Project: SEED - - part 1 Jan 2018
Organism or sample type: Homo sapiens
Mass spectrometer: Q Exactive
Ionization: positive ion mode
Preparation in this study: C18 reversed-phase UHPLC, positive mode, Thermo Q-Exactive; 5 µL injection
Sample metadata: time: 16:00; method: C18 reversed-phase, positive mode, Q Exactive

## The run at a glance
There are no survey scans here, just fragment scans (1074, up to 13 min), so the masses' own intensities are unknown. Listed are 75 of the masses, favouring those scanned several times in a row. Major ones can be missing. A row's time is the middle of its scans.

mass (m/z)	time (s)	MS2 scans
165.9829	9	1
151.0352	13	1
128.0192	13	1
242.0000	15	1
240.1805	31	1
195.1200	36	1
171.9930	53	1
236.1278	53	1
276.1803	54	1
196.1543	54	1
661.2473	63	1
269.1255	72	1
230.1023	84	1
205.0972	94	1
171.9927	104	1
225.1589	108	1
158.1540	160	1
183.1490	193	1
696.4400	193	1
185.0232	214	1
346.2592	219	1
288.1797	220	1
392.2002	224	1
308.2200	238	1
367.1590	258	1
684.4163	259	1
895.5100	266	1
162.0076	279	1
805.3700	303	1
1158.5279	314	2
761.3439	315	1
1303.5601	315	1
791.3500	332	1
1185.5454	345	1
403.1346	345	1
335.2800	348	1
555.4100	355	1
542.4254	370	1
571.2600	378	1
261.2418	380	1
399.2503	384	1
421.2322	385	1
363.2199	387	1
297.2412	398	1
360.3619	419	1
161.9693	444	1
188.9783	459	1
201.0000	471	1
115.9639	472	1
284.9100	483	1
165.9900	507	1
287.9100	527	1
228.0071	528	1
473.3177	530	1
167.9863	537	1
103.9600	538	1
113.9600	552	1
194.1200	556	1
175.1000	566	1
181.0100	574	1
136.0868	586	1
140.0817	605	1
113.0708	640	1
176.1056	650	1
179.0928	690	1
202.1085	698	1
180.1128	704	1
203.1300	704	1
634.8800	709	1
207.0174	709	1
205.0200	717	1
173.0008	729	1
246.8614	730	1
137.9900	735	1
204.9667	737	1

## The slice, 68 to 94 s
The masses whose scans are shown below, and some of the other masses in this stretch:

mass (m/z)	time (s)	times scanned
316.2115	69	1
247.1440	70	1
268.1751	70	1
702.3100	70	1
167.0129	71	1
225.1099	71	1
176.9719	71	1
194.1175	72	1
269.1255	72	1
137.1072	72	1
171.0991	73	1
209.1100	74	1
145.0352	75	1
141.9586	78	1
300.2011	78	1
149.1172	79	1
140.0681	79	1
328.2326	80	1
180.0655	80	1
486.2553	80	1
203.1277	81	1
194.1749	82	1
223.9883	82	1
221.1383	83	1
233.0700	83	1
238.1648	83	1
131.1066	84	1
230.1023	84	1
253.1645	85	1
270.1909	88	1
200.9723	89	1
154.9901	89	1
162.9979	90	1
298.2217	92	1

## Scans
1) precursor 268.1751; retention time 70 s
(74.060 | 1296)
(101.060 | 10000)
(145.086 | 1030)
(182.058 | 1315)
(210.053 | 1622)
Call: [M+NH4]+ of C11H22O6; best candidate, uncertain: 2-[2-[2-(2-hydroxyethoxy)ethoxy]ethoxy]ethyl propanoate, CCC(=O)OCCOCCOCCOCCO. (p = 0.65).
Assigned peaks: 145.086 = C7H13O3+; 101.060 = C5H9O2+
Candidates for C11H22O6 [M+NH4]+, with the chance of each: 2-[2-[2-(2-hydroxyethoxy)ethoxy]ethoxy]ethyl propanoate, CCC(=O)OCCOCCOCCOCCO 65%; other 35%

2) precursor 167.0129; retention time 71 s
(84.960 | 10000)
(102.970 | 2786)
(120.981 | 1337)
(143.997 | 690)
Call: Likely inorganic or metal-containing ion. (p = 0.80)

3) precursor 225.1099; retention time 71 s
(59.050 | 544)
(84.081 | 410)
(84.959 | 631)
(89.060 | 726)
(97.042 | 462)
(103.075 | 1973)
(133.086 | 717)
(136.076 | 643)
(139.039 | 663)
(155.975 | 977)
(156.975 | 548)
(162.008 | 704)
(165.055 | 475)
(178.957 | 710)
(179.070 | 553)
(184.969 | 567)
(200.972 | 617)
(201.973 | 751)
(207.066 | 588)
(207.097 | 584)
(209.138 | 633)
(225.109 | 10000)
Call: Fragments with one fitting formula: 133.086 C6H13O3+, 103.075 C5H11O2+, 89.060 C4H9O2+, 84.081 C5H10N+, 59.050 C3H7O+. Formula: undetermined. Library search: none.

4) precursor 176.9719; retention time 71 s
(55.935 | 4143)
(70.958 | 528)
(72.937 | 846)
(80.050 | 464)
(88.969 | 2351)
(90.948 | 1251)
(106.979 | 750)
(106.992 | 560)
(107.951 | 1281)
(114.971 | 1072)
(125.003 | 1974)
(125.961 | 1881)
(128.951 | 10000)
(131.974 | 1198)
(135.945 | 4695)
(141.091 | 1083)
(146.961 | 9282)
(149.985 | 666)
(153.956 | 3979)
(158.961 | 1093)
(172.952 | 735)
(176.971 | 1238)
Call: Likely inorganic or metal-containing ion. (p = 0.80)

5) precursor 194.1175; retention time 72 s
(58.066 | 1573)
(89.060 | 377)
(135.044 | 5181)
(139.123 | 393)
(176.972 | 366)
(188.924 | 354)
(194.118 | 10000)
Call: [M]+ of C11H16NO2; best candidate, uncertain: (4-carboxyphenyl)methyl-trimethylazanium, C[N+](C)(C)Cc1ccc(C(=O)O)cc1. (p = 0.54).
Assigned peaks: 194.118 = precursor; 135.044 = C8H7O2+; 58.066 = C3H8N+
Candidates for C11H16NO2 [M]+, with the chance of each: (4-carboxyphenyl)methyl-trimethylazanium, C[N+](C)(C)Cc1ccc(C(=O)O)cc1 54%; (3-carboxyphenyl)methyl-trimethylazanium, C[N+](C)(C)Cc1cccc(C(=O)O)c1 6%; other 40%

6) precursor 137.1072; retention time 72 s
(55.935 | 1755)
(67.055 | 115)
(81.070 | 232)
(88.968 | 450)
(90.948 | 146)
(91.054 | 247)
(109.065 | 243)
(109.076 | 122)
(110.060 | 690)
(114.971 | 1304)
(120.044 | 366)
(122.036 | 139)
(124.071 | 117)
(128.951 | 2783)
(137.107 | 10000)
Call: Tentative composition C8H13N2+. The call may need more than this one scan.

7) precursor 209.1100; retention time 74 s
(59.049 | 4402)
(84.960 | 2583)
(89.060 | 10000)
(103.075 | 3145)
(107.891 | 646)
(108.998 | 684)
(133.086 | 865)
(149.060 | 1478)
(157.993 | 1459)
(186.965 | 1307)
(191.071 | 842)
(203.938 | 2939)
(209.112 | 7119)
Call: Formula: undetermined. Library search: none.

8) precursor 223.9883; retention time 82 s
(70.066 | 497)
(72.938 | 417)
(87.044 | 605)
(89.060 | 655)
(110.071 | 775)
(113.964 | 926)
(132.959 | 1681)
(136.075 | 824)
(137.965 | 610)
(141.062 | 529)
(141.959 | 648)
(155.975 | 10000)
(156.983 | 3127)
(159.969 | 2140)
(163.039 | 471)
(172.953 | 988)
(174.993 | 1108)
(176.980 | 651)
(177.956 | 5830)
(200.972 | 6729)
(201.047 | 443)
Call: Likely inorganic or metal-containing ion. (p = 0.80)

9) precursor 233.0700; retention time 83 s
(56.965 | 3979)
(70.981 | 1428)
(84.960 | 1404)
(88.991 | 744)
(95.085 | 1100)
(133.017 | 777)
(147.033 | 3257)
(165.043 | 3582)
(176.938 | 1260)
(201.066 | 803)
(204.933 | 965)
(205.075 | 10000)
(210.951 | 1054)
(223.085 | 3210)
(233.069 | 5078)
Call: Likely calcium adduct ion: CaC8H17O5+. (p = 0.78)

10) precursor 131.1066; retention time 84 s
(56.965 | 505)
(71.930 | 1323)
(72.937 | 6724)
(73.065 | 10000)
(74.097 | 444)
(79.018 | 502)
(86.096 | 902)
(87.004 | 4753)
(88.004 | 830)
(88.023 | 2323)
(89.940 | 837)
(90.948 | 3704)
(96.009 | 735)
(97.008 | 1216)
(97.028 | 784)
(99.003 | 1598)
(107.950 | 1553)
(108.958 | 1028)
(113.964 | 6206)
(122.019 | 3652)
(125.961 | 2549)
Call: Ion C7H15O2+, likely [M+H]+ of C7H14O2; structure open. Much of the strong signal is not assigned to this ion.

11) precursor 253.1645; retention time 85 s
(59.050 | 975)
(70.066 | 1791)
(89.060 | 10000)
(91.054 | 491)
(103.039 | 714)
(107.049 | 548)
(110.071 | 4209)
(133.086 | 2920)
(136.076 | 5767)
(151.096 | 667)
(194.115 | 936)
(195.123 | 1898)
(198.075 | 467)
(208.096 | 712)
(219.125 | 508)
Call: Fragments with one fitting formula: 136.076 C8H10NO+, 133.086 C6H13O3+, 110.071 C5H8N3+, 89.060 C4H9O2+, 70.066 C4H8N+, 59.050 C3H7O+. Formula: undetermined. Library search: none.

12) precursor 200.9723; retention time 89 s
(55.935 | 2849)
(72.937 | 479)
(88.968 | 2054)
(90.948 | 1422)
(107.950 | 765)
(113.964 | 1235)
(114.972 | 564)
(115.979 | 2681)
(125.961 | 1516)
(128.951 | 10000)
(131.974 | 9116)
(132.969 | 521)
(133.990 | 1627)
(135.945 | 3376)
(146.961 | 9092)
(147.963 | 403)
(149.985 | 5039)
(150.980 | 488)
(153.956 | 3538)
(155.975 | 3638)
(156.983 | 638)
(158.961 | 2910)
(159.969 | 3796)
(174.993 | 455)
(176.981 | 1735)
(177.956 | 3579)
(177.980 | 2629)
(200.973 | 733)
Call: Likely iron adduct ion: FeC5H7NO4+. A better scan would help confirm this. (p = 0.95)

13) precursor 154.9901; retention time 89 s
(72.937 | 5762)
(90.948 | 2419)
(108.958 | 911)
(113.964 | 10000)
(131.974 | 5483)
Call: Likely inorganic or metal-containing ion. (p = 0.80)

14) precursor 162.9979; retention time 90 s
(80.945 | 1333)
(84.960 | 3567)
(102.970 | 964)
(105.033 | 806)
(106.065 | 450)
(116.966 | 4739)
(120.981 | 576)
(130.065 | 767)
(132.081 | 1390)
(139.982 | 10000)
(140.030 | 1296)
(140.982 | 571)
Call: Likely inorganic or metal-containing ion. A better scan would help confirm this. (p = 0.78)

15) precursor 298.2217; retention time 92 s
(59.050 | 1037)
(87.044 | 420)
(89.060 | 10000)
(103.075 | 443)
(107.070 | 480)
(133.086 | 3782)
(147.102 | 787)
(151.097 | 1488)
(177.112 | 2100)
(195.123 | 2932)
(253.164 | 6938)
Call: Tentative composition C13H32NO6+. (p = 0.61).
Assigned peaks: 253.164 = C11H25O6+; 195.123 = C8H19O5+; 151.097 = C6H15O4+; 147.102 = C7H15O3+; 133.086 = C6H13O3+; 107.070 = C4H11O3+; 103.075 = C5H11O2+; 89.060 = C4H9O2+; 87.044 = C4H7O2+; 59.050 = C3H7O+

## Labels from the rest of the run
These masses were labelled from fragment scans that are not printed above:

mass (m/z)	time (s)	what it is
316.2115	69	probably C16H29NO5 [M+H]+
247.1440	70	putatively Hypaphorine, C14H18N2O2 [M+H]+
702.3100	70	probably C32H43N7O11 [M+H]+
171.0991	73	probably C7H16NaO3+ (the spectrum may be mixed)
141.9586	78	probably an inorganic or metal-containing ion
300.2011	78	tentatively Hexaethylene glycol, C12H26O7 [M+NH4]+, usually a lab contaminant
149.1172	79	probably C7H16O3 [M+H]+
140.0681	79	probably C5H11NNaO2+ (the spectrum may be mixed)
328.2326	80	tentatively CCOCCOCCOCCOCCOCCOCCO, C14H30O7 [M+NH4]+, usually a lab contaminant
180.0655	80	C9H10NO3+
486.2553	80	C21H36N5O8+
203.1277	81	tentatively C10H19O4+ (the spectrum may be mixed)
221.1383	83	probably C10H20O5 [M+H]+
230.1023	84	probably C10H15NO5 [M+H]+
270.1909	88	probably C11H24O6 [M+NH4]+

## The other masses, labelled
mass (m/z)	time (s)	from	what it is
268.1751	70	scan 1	tentatively 2-[2-[2-(2-hydroxyethoxy)ethoxy]ethoxy]ethyl propanoate, C11H22O6 [M+NH4]+, usually a lab contaminant
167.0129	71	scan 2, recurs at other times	probably an inorganic or metal-containing ion (perhaps background, or a peak's tail)
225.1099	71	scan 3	unassigned
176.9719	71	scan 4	probably an inorganic or metal-containing ion
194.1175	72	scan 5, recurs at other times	tentatively (4-carboxyphenyl)methyl-trimethylazanium, C11H16NO2 [M]+, usually a lab contaminant (perhaps background, or a peak's tail)
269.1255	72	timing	probably [M+Na]+ of the molecule that gives 247.1440 (putatively Hypaphorine)
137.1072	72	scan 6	tentatively C8H13N2+
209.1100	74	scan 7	unassigned
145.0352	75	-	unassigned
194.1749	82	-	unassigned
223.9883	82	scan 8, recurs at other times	probably an inorganic or metal-containing ion (perhaps background, or a peak's tail)
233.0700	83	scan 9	probably a calcium adduct ion
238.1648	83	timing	probably [M+NH4]+ of the molecule that gives 221.1383 (C10H20O5)
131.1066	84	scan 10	probably C7H14O2 [M+H]+ (the spectrum may be mixed)
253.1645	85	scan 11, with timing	probably [M+H]+ of the molecule that gives 270.1909 (C11H24O6)
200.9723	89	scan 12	probably an iron adduct ion
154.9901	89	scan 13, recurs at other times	probably an inorganic or metal-containing ion (perhaps background, or a peak's tail)
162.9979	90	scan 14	probably an inorganic or metal-containing ion
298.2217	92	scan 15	tentatively C13H32NO6+

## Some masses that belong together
- At 70 s, 2 masses probably come from one molecule, putatively Hypaphorine (C14H18N2O2): 247.1440 [M+H]+ and 269.1255 [M+Na]+.
- At 83 s, 2 masses probably come from one molecule, C10H20O5: 221.1383 [M+H]+ and 238.1648 [M+NH4]+.
- At 88 s, 2 masses probably come from one molecule, C11H24O6: 270.1909 [M+NH4]+ and 253.1645 [M+H]+.